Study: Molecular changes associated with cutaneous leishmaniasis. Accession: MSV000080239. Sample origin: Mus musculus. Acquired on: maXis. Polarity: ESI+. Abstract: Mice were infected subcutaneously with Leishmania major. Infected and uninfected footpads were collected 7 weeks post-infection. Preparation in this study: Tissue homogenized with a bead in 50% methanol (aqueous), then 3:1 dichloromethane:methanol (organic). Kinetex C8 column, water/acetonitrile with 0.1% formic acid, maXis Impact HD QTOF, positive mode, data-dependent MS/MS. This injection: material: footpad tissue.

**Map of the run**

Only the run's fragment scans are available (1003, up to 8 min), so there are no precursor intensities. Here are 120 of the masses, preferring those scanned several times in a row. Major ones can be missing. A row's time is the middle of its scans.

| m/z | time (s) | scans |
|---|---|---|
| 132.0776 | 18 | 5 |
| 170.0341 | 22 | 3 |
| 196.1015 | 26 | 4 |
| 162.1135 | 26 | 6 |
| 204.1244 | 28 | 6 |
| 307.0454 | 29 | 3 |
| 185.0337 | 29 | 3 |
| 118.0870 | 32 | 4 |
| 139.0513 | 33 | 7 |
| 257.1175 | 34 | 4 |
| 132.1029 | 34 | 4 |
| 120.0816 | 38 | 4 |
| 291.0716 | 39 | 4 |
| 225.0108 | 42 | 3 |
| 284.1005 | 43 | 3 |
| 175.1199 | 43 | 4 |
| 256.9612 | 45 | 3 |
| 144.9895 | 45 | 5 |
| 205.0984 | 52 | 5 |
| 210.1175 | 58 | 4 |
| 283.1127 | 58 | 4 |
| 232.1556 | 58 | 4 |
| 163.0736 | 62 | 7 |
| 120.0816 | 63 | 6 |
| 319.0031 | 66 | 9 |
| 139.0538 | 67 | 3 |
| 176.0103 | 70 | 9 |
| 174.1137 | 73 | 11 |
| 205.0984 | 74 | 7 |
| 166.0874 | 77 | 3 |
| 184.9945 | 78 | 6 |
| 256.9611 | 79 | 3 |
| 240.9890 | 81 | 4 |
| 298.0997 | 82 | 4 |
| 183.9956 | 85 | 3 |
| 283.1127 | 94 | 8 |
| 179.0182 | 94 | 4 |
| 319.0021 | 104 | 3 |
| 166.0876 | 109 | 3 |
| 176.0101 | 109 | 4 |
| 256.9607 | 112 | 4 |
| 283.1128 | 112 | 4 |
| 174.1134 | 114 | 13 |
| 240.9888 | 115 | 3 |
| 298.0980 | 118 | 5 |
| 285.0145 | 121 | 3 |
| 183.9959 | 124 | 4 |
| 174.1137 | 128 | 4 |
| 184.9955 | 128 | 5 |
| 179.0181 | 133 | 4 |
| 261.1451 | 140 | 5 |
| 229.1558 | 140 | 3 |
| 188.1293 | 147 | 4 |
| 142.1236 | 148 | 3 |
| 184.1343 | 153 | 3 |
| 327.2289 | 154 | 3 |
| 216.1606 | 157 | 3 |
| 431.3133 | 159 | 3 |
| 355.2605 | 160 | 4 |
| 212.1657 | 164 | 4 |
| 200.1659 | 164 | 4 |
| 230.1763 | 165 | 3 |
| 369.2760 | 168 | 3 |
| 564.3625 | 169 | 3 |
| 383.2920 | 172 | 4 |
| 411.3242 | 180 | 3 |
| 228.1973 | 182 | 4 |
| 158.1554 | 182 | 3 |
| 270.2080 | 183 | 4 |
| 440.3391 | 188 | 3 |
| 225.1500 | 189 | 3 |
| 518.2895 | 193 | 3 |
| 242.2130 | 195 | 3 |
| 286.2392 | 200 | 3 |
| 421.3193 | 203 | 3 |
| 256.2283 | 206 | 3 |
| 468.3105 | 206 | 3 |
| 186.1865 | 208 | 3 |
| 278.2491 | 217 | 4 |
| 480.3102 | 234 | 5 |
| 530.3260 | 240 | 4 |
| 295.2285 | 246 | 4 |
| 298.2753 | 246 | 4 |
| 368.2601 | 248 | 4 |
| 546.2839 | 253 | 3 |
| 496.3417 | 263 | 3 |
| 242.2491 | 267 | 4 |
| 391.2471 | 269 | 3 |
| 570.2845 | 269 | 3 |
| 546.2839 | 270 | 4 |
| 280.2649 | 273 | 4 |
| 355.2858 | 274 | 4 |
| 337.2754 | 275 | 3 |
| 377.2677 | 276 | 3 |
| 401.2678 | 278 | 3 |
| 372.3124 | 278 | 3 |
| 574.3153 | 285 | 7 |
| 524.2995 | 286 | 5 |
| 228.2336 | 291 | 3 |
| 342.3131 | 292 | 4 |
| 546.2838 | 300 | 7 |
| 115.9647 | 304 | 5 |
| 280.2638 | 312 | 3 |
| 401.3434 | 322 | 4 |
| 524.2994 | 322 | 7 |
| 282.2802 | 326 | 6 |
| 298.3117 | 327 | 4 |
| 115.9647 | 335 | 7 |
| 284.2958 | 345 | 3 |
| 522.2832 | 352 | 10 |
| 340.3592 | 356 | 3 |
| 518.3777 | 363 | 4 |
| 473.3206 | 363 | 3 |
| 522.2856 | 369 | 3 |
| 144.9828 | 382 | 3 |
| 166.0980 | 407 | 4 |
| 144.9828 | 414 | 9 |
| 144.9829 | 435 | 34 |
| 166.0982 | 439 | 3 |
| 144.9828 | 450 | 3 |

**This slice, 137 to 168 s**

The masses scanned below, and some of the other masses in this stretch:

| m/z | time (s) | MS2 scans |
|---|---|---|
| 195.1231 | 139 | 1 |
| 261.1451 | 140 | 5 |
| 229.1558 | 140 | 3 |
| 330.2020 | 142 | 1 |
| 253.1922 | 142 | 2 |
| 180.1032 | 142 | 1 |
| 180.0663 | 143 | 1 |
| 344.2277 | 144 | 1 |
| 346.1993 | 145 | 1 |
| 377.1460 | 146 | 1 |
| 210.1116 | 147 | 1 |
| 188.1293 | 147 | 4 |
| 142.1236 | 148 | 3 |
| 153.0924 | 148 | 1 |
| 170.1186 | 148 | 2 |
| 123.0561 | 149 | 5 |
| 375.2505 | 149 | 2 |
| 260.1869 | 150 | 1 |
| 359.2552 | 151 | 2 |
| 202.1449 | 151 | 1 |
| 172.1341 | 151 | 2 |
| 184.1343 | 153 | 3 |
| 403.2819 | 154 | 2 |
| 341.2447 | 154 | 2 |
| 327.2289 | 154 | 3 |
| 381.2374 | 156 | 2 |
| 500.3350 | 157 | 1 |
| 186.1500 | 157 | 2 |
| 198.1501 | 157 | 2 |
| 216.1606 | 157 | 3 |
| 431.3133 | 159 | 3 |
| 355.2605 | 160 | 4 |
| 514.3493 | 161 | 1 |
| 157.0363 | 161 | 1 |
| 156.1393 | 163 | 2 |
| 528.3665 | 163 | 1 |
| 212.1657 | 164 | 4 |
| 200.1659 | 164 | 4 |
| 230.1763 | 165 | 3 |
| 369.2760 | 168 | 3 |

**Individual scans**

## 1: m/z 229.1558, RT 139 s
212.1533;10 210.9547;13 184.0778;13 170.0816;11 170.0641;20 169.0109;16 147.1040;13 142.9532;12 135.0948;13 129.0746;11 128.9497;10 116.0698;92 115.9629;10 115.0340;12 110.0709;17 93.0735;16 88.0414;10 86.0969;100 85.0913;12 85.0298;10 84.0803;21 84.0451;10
C11H21N2O3+; most likely C11H20N2O3 as [M+H]+. No structure assigned. Likely class: Carboxylic acids and derivatives.
Candidates for C11H20N2O3 [M+H]+, with the chance of each: H-Ile-Pro-OH, CCC(C)C(N)C(=O)N1CCCC1C(=O)O (14%) | Leucylproline, CC(C)CC(N)C(=O)N1CCCC1C(=O)O (9%) | something else (77%)
Fragment ions: 170.0816 C8H12NO3+ (loss of C3H9N) | 116.0698 C5H10NO2+ (loss of C6H11NO) | 88.0414 C3H6NO2+ (loss of C8H15NO) | 86.0969 C5H12N+ (loss of C6H9NO3) | 85.0298 C4H5O2+ (loss of C7H16N2O) | 84.0803 C5H10N+ (loss of C6H11NO3) | 84.0451 C4H6NO+ (loss of C7H15NO2)

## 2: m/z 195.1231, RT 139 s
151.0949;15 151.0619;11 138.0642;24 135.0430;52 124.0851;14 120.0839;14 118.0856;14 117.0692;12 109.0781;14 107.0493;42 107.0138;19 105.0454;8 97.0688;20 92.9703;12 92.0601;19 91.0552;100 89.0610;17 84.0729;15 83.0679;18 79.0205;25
Ion formula probably C11H16NO2+. The selected precursor is its M+1 isotope peak.

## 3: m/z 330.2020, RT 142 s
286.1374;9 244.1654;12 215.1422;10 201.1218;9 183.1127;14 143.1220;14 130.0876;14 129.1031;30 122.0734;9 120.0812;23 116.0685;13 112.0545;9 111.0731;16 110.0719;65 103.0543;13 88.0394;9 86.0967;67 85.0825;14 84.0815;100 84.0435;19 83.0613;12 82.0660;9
Low-mass fragments fit 88.0394 C3H6NO2+, 86.0967 C5H12N+, 84.0815 C5H10N+, 83.0613 C4H7N2+, 82.0660 C5H8N+. Formula candidates: C15H28N3O5+ 0.10.

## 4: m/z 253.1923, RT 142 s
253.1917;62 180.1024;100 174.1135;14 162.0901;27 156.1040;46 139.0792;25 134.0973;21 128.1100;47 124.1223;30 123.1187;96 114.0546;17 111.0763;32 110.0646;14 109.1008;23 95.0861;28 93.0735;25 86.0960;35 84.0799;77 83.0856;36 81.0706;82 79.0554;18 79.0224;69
C14H25N2O2+; most likely C14H24N2O2 as [M+H]+. No structure assigned. This scan alone may not settle the call.
Candidates for C14H24N2O2 [M+H]+, with the chance of each: CC1CC(=O)N(C2CC(C)(C)NC(C)(C)C2)C1=O (19%) | 1-(2,2,6,6-tetramethylpiperidin-4-yl)piperidine-2,6-dione, CC1(C)CC(N2C(=O)CCCC2=O)CC(C)(C)N1 (17%) | something else (64%)
Fragment ions: 253.1917 C14H25N2O2+ (precursor) | 180.1024 C10H14NO2+ (loss of C4H11N) | 156.1040 C8H14NO2+ (loss of C6H11N) | 134.0973 C9H12N+ (loss of C5H13NO2) | 123.1187 C9H15+ (loss of C5H10N2O2) | 114.0546 C5H8NO2+ (loss of C9H17N) | 109.1008 C8H13+ (loss of C6H12N2O2) | 95.0861 C7H11+ (loss of C7H14N2O2) | 86.0960 C5H12N+ (loss of C9H13NO2) | 84.0799 C5H10N+ (loss of C9H15NO2) | 83.0856 C6H11+ (loss of C8H14N2O2) | 81.0706 C6H9+ (loss of C8H16N2O2) | 79.0554 C6H7+ (loss of C8H18N2O2)

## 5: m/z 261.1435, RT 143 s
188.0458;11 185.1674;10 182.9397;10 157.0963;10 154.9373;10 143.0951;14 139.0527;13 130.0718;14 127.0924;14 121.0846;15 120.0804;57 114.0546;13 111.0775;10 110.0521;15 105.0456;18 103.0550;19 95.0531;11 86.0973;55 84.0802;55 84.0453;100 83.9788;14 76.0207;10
Tentatively gamma-Glutamylleucine, CC(C)CC(NC(=O)CCC(N)C(=O)O)C(=O)O or a related isomer (C11H20N2O5, [M+H]+). Likely class: Carboxylic acids and derivatives. This scan alone may not settle the call.
Candidates for C11H20N2O5 [M+H]+, with the chance of each: gamma-Glutamylleucine, CC(C)CC(NC(=O)CCC(N)C(=O)O)C(=O)O (26%) | gamma-Glu-Ile, CCC(C)C(NC(=O)CCC(N)C(=O)O)C(=O)O (6%) | Glu-Leu, CC(C)CC(NC(=O)C(N)CCC(=O)O)C(=O)O (3%) | something else (65%)
Fragment ions: 157.0963 C7H13N2O2+ (loss of C4H8O3) | 120.0804 C8H10N+ | 114.0546 C5H8NO2+ (loss of C6H13NO3) | 105.0456 C6H5N2+ | 103.0550 C8H7+ | 86.0973 C5H12N+ (loss of C6H9NO5) | 84.0802 C5H10N+ (loss of C6H11NO5) | 84.0453 C4H6NO+ (loss of C7H15NO4)

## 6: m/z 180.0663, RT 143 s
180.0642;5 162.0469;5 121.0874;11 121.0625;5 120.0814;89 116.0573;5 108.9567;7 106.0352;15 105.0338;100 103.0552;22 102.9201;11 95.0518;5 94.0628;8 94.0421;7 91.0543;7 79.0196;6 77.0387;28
Likely Hippuric acid, O=C(O)CNC(=O)c1ccccc1 (C9H9NO3, [M+H]+). Likely class: Benzene and substituted derivatives.
Candidates for C9H9NO3 [M+H]+, with the chance of each: Hippuric acid, O=C(O)CNC(=O)c1ccccc1 (73%) | something else (27%)
Fragment ions: 180.0642 C9H10NO3+ (precursor) | 105.0338 C7H5O+ benzoyl | 103.0552 C8H7+ (loss of CH3NO3) | 91.0543 C7H7+ (loss of C2H3NO3) | 79.0196 C5H3O+ (loss of C4H7NO2) | 77.0387 C6H5+ phenyl

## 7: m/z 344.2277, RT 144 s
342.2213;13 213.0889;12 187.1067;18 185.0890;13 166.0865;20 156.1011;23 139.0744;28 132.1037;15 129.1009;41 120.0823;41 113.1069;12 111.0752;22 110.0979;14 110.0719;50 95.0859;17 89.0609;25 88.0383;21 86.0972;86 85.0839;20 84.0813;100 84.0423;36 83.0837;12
Ion formula probably C14H34NO8+. This scan alone may not settle the call.
Fragment ions: 166.0865 C9H12NO2+ | 156.1011 C8H14NO2+ | 139.0744 C8H11O2+ | 95.0859 C7H11+ | 89.0609 C4H9O2+

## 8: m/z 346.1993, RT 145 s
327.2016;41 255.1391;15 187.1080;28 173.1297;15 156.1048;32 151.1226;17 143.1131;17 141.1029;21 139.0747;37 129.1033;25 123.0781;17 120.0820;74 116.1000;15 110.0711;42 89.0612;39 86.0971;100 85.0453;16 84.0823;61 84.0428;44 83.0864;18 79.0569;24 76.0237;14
Ion formula probably C15H28N3O6+. The call may need more than this one scan.
Fragment ions: 187.1080 C8H15N2O3+ (loss of C7H13NO3) | 173.1297 C8H17N2O2+ (loss of C7H11NO4) | 151.1226 C9H15N2+ (loss of C6H13NO6) | 141.1029 C7H13N2O+ | 139.0747 C8H11O2+ | 129.1033 C6H13N2O+ | 123.0781 C3H11N2O3+ | 120.0820 C8H10N+ | 110.0711 C5H8N3+ | 89.0612 C4H9O2+ | 86.0971 C5H12N+ | 84.0823 C5H10N+ | 84.0428 C4H6NO+ | 83.0864 C6H11+

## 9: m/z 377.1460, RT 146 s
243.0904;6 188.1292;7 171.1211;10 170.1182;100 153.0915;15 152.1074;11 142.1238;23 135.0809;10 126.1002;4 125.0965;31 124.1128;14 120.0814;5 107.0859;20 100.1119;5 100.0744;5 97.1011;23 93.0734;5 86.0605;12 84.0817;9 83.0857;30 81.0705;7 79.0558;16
[M+H]+ of C17H20N4O6; best candidate, uncertain: Riboflavin, Cc1cc2nc3c(=O)[nH]c(=O)nc-3n(CC(O)C(O)C(O)CO)c2cc1C. This scan alone may not settle the call.
Candidates for C17H20N4O6 [M+H]+, with the chance of each: Riboflavin, Cc1cc2nc3c(=O)[nH]c(=O)nc-3n(CC(O)C(O)C(O)CO)c2cc1C (54%) | Cc1ccc2c(nc3c(=O)[nH]c(=O)nc-3n2CC(O)C(O)C(O)CO)c1C (7%) | something else (39%)
Fragment ions: 243.0904 C12H11N4O2+ (loss of C5H10O4) | 170.1182 C9H16NO2+ | 153.0915 C9H13O2+ | 152.1074 C9H14NO+ | 142.1238 C8H16NO+ | 135.0809 C9H11O+ | 125.0965 C8H13O+ | 124.1128 C8H14N+ | 120.0814 C8H10N+ | 107.0859 C8H11+ | 100.1119 C6H14N+ | 97.1011 C7H13+ | 86.0605 C4H8NO+ | 84.0817 C5H10N+ | 83.0857 C6H11+ | 81.0705 C6H9+ | 79.0558 C6H7+

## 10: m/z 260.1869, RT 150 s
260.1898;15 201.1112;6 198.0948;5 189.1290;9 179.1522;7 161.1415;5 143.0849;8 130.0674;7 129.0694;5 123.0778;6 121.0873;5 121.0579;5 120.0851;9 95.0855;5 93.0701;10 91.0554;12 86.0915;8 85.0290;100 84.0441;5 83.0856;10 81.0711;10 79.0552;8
Ion formula probably C13H26NO4+.
Fragment ions: 201.1112 C10H17O4+ (loss of C3H9N) | 189.1290 C13H17O+ | 143.0849 C11H11+ | 129.0694 C10H9+ | 121.0873 C5H13O3+ (loss of C8H13NO) | 95.0855 C7H11+ (loss of C6H15NO4) | 93.0701 C7H9+ | 91.0554 C7H7+ | 85.0290 C4H5O2+ (loss of C9H21NO2) | 84.0441 C4H6NO+ (loss of C9H20O3) | 83.0856 C6H11+ (loss of C7H15NO4) | 81.0711 C6H9+ (loss of C7H17NO4) | 79.0552 C6H7+

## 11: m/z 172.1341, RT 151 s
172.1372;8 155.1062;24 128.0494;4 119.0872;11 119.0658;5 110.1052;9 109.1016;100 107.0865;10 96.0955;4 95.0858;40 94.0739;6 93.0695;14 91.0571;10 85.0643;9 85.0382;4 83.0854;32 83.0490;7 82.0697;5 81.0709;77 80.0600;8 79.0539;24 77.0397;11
C9H18NO2+; most likely C9H14O2 as [M+NH4]+. No structure assigned. This scan alone may not settle the call.
Fragment ions: 155.1062 C9H15O2+ (loss of NH3) | 119.0872 C9H11+ (loss of 2 H2O + NH3) | 109.1016 C8H13+ (loss of CH5NO2) | 107.0865 C8H11+ | 95.0858 C7H11+ (loss of C2H7NO2) | 93.0695 C7H9+ | 85.0643 C5H9O+ (loss of C4H9NO) | 83.0854 C6H11+ (loss of C3H7NO2) | 83.0490 C5H7O+ (loss of C4H11NO) | 81.0709 C6H9+ (loss of C3H9NO2) | 79.0539 C6H7+ | 77.0397 C6H5+

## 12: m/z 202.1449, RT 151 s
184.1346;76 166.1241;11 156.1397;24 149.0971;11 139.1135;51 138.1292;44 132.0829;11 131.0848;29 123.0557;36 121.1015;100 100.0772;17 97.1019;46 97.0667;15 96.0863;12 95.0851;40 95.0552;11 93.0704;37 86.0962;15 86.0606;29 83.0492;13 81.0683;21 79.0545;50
Composition C10H20NO3+; not identified further. Likely class: Fatty Acyls. This scan alone may not settle the call.
Fragment ions: 184.1346 C10H18NO2+ (loss of H2O) | 166.1241 C10H16NO+ (loss of 2 H2O) | 156.1397 C9H18NO+ (loss of CH2O2) | 149.0971 C10H13O+ (loss of 2 H2O + NH3) | 139.1135 C9H15O+ (loss of CH5NO2) | 138.1292 C9H16N+ (loss of CH2O2 + H2O) | 132.0829 C9H10N+ | 131.0848 C10H11+ | 121.1015 C9H13+ | 100.0772 C5H10NO+ (loss of C5H10O2) | 97.1019 C7H13+ (loss of C3H7NO3) | 97.0667 C6H9O+ (loss of C4H11NO2) | 95.0851 C7H11+ (loss of C3H9NO3) | 93.0704 C7H9+ | 86.0962 C5H12N+ (loss of C5H8O3) | 86.0606 C4H8NO+ (loss of C6H12O2) | 83.0492 C5H7O+ (loss of C5H13NO2) | 81.0683 C6H9+ (loss of C4H11NO3) | 79.0545 C6H7+

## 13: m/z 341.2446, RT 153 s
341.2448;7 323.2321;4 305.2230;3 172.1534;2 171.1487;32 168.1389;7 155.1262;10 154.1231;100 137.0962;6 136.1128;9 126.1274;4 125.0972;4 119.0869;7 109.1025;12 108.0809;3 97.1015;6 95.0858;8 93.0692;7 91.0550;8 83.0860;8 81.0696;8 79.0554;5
C18H33N2O4+; most likely C18H32N2O4 as [M+H]+. No structure assigned. This scan alone may not settle the call.
Fragment ions: 341.2448 C18H33N2O4+ (precursor) | 323.2321 C18H31N2O3+ (loss of H2O) | 171.1487 C9H19N2O+ (loss of C9H14O3) | 168.1389 C10H18NO+ (loss of C8H15NO3) | 154.1231 C9H16NO+ (loss of C9H17NO3) | 137.0962 C9H13O+ | 136.1128 C9H14N+ | 125.0972 C8H13O+ | 119.0869 C9H11+ | 109.1025 C8H13+ | 97.1015 C7H13+ | 95.0858 C7H11+ | 93.0692 C7H9+ | 91.0550 C7H7+ | 83.0860 C6H11+ | 81.0696 C6H9+ | 79.0554 C6H7+

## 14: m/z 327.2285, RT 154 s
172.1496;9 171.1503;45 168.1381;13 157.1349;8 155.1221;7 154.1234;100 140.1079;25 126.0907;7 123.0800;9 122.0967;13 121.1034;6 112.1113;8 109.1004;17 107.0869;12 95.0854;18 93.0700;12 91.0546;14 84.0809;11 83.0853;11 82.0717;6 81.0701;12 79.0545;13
Ion formula probably C17H31N2O4+.
Fragment ions: 171.1503 C9H19N2O+ (loss of C8H12O3) | 168.1381 C10H18NO+ (loss of C7H13NO3) | 157.1349 C8H17N2O+ (loss of C9H14O3) | 154.1234 C9H16NO+ (loss of C8H15NO3) | 140.1079 C8H14NO+ (loss of C9H17NO3) | 126.0907 C7H12NO+ | 123.0800 C8H11O+ | 122.0967 C8H12N+ | 112.1113 C7H14N+ | 109.1004 C8H13+ | 107.0869 C8H11+ | 95.0854 C7H11+ | 93.0700 C7H9+ | 91.0546 C7H7+ | 84.0809 C5H10N+ | 83.0853 C6H11+ | 81.0701 C6H9+ | 79.0545 C6H7+

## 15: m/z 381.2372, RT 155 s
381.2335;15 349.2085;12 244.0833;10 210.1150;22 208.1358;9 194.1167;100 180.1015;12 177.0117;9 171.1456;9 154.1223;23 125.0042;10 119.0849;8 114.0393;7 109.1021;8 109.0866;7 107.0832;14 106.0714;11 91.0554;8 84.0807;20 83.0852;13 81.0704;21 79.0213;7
Mass differences fit CH4O to 349.2085. Low-mass fragments fit 109.1021 C8H13+, 84.0807 C5H10N+, 83.0852 C6H11+.

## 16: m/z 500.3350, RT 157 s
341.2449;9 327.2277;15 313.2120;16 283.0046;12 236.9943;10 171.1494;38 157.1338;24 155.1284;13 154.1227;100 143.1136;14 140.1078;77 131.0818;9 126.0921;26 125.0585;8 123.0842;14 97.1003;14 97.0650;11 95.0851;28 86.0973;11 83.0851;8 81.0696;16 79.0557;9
Low-mass fragments fit 97.1003 C7H13+, 86.0973 C5H12N+, 83.0851 C6H11+, 79.0557 C6H7+.

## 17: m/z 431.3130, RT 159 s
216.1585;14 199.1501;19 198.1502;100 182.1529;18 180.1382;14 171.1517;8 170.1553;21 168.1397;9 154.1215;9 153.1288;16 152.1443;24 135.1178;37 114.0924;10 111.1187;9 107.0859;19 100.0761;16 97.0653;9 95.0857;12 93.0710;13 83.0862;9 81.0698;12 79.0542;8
Ion formula probably C22H43N2O6+.
Fragment ions: 216.1585 C11H22NO3+ | 199.1501 C15H19+ | 198.1502 C11H20NO2+ | 182.1529 C11H20NO+ | 180.1382 C11H18NO+ | 170.1553 C10H20NO+ | 168.1397 C10H18NO+ | 154.1215 C9H16NO+ | 153.1288 C10H17O+ | 152.1443 C10H18N+ | 135.1178 C10H15+ | 114.0924 C6H12NO+ | 111.1187 C8H15+ | 107.0859 C8H11+ | 100.0761 C5H10NO+ | 97.0653 C6H9O+ | 95.0857 C7H11+ | 93.0710 C7H9+ | 83.0862 C6H11+ | 81.0698 C6H9+ | 79.0542 C6H7+

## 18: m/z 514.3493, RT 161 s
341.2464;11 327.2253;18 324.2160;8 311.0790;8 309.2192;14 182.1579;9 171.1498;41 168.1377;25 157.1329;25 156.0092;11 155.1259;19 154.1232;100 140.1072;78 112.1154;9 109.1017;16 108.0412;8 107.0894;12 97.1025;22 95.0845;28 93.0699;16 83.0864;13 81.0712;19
Low-mass fragments fit 97.1025 C7H13+, 83.0864 C6H11+, 81.0712 C6H9+. Formula candidates: C26H48N3O7+ 0.09.

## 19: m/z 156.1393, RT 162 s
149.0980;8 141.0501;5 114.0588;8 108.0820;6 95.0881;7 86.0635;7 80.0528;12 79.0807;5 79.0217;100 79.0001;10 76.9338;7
Composition C9H18NO+; not identified further. This scan alone may not settle the call. Some main peaks are unassigned, so the spectrum may be mixed.

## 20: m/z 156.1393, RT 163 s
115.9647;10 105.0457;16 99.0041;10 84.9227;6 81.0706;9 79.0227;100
Ion formula probably C9H18NO+. Some main peaks are unassigned, so the spectrum may be mixed.

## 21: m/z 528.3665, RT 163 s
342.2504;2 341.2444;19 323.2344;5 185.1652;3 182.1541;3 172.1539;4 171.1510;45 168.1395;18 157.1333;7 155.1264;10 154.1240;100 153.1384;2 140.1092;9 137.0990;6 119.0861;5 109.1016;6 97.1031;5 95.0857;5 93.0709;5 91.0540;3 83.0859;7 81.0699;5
Low-mass fragments fit 97.1031 C7H13+, 83.0859 C6H11+.

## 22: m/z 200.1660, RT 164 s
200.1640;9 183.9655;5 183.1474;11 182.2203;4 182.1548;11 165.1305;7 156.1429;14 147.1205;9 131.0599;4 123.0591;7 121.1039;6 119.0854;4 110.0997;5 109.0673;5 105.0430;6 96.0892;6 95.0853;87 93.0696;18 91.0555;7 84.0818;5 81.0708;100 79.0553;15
Ion formula probably C11H22NO2+.
Candidates, with the chance of each: 11-oxoundecanamide, NC(=O)CCCCCCCCCC=O as [M+H]+ (19%) | Isobornyl formate, CC1(C)C2CCC1(C)C(OC=O)C2 as [M+NH4]+ (4%) | 10-oxoundecanamide, CC(=O)CCCCCCCCC(N)=O as [M+H]+ (4%) | something else (73%)
Fragment ions: 200.1640 C11H22NO2+ (precursor) | 182.1548 C11H20NO+ (loss of H2O) | 119.0854 C9H11+ | 95.0853 C7H11+ (loss of C4H11NO2) | 93.0696 C7H9+ | 91.0555 C7H7+ | 84.0818 C5H10N+ (loss of C6H12O2) | 81.0708 C6H9+ (loss of C5H13NO2) | 79.0553 C6H7+

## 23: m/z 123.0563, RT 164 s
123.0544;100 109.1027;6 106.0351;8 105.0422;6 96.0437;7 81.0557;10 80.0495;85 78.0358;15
Likely Nicotinamide, NC(=O)c1cccnc1 (C6H6N2O, [M+H]+). Likely class: Pyridines and derivatives.
Candidates for C6H6N2O [M+H]+, with the chance of each: Nicotinamide, NC(=O)c1cccnc1 (89%) | something else (11%)
Fragment ions: 123.0544 C6H7N2O+ (precursor) | 96.0437 C5H6NO+ (loss of HCN) | 80.0495 C5H6N+ (loss of HNCO) | 78.0358 C5H4N+ (loss of CH3NO)

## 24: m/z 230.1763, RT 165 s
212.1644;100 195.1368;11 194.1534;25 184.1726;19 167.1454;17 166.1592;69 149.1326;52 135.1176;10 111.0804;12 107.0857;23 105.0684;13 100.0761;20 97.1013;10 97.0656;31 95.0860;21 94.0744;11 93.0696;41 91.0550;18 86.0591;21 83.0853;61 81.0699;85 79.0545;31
C12H24NO3+; most likely C12H23NO3 as [M+H]+. No structure assigned. Likely class: Fatty Acyls. This scan alone may not settle the call.
Candidates for C12H23NO3 [M+H]+, with the chance of each: 12-amino-12-oxododecanoic acid, NC(=O)CCCCCCCCCCC(=O)O (in silico) (19%) | something else (81%)
Fragment ions: 212.1644 C12H22NO2+ (loss of H2O) | 195.1368 C12H19O2+ (loss of H2O + NH3) | 194.1534 C12H20NO+ (loss of 2 H2O) | 166.1592 C11H20N+ (loss of CH2O2 + H2O) | 149.1326 C11H17+ | 135.1176 C10H15+ | 111.0804 C7H11O+ (loss of C5H13NO2) | 107.0857 C8H11+ | 105.0684 C8H9+ | 100.0761 C5H10NO+ (loss of C7H14O2) | 97.1013 C7H13+ (loss of C5H11NO3) | 97.0656 C6H9O+ (loss of C6H15NO2) | 95.0860 C7H11+ (loss of C5H13NO3) | 93.0696 C7H9+ | 91.0550 C7H7+ | 86.0591 C4H8NO+ (loss of C8H16O2) | 83.0853 C6H11+ (loss of C6H13NO3) | 81.0699 C6H9+ (loss of C6H15NO3) | 79.0545 C6H7+

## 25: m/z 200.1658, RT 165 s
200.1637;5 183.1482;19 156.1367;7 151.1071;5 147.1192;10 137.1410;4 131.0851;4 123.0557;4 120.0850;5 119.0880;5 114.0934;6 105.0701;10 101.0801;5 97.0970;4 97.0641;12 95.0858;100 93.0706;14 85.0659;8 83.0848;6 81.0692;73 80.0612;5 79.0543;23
Ion formula probably C11H22NO2+.
Fragment ions: 200.1637 C11H22NO2+ (precursor) | 156.1367 C9H18NO+ (loss of C2H4O) | 114.0934 C6H12NO+ (loss of C5H10O) | 105.0701 C8H9+ | 97.0641 C6H9O+ (loss of C5H13NO) | 95.0858 C7H11+ (loss of C4H11NO2) | 93.0706 C7H9+ | 85.0659 C5H9O+ (loss of C6H13NO) | 83.0848 C6H11+ (loss of C5H11NO2) | 81.0692 C6H9+ (loss of C5H13NO2) | 79.0543 C6H7+

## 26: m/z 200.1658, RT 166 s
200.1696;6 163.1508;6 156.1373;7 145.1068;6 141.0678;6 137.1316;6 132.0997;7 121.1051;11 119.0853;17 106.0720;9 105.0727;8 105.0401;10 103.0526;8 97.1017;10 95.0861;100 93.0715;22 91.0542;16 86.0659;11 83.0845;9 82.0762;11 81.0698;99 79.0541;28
Ion formula probably C11H22NO2+.
Fragment ions: 156.1373 C9H18NO+ (loss of C2H4O) | 137.1316 C10H17+ (loss of CH5NO2) | 119.0853 C9H11+ | 103.0526 C8H7+ | 97.1017 C7H13+ (loss of C4H9NO2) | 95.0861 C7H11+ (loss of C4H11NO2) | 93.0715 C7H9+ | 91.0542 C7H7+ | 83.0845 C6H11+ (loss of C5H11NO2) | 81.0698 C6H9+ (loss of C5H13NO2) | 79.0541 C6H7+

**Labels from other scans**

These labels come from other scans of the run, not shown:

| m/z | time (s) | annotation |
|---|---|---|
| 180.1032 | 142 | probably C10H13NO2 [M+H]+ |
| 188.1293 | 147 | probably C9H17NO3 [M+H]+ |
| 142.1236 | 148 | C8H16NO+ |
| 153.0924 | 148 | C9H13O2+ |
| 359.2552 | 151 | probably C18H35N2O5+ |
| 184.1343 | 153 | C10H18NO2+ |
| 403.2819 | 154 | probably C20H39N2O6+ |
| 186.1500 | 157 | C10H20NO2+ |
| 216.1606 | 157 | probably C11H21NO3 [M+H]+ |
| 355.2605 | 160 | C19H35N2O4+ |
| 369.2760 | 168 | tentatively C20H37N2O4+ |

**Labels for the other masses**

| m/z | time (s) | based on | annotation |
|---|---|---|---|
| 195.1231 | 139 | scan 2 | perhaps an isotope peak of C11H16NO2+ |
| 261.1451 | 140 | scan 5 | tentatively gamma-Glutamylleucine or an isomer, C11H20N2O5 [M+H]+ |
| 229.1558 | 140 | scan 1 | probably C11H20N2O3 [M+H]+ |
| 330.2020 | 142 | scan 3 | unknown |
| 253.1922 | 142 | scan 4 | probably C14H24N2O2 [M+H]+ |
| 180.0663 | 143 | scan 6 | likely Hippuric acid, C9H9NO3 [M+H]+ |
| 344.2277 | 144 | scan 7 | tentatively C14H34NO8+ |
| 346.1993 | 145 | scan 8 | tentatively C15H28N3O6+ |
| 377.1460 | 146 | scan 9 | tentatively Riboflavin, C17H20N4O6 [M+H]+ |
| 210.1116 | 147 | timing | probably [M+Na]+ of the molecule that gives 188.1293 (C9H17NO3) |
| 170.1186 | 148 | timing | probably [M+H-H2O]+ of the molecule that gives 188.1293 (C9H17NO3) |
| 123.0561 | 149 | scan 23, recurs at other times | likely Nicotinamide, C6H6N2O [M+H]+ (perhaps background, or a peak's tail) |
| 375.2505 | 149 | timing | probably [2M+H]+ of the molecule that gives 188.1293 (C9H17NO3) |
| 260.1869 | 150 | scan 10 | tentatively C13H26NO4+ |
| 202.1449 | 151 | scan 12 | probably C10H20NO3+ |
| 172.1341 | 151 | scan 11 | probably C9H14O2 [M+NH4]+ |
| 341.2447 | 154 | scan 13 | probably C18H32N2O4 [M+H]+ |
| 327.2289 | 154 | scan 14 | tentatively C17H31N2O4+ |
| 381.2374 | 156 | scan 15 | unknown |
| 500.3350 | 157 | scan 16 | unknown |
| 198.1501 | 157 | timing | probably [M+H-H2O]+ of the molecule that gives 216.1606 (C11H21NO3) |
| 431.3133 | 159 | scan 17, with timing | probably [2M+H]+ of the molecule that gives 216.1606 (C11H21NO3) |
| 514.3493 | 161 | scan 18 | unknown |
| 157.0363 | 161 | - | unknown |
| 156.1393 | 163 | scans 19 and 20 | probably C9H18NO+ (the spectrum may be mixed) |
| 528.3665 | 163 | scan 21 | unknown |
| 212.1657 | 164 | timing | probably [M+H-H2O]+ of the molecule that gives 230.1763 (C12H23NO3) |
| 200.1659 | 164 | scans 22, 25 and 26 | tentatively C11H22NO2+ |
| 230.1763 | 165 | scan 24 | probably C12H23NO3 [M+H]+ |

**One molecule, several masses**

- At 147 s, 4 masses probably come from one molecule, C9H17NO3: 188.1293 [M+H]+, 210.1116 [M+Na]+, 170.1186 [M+H-H2O]+ and 375.2505 [2M+H]+.
- At 157 s, 3 masses probably come from one molecule, C11H21NO3: 216.1606 [M+H]+, 198.1501 [M+H-H2O]+ and 431.3133 [2M+H]+.
- At 165 s, 2 masses probably come from one molecule, C12H23NO3: 230.1763 [M+H]+ and 212.1657 [M+H-H2O]+.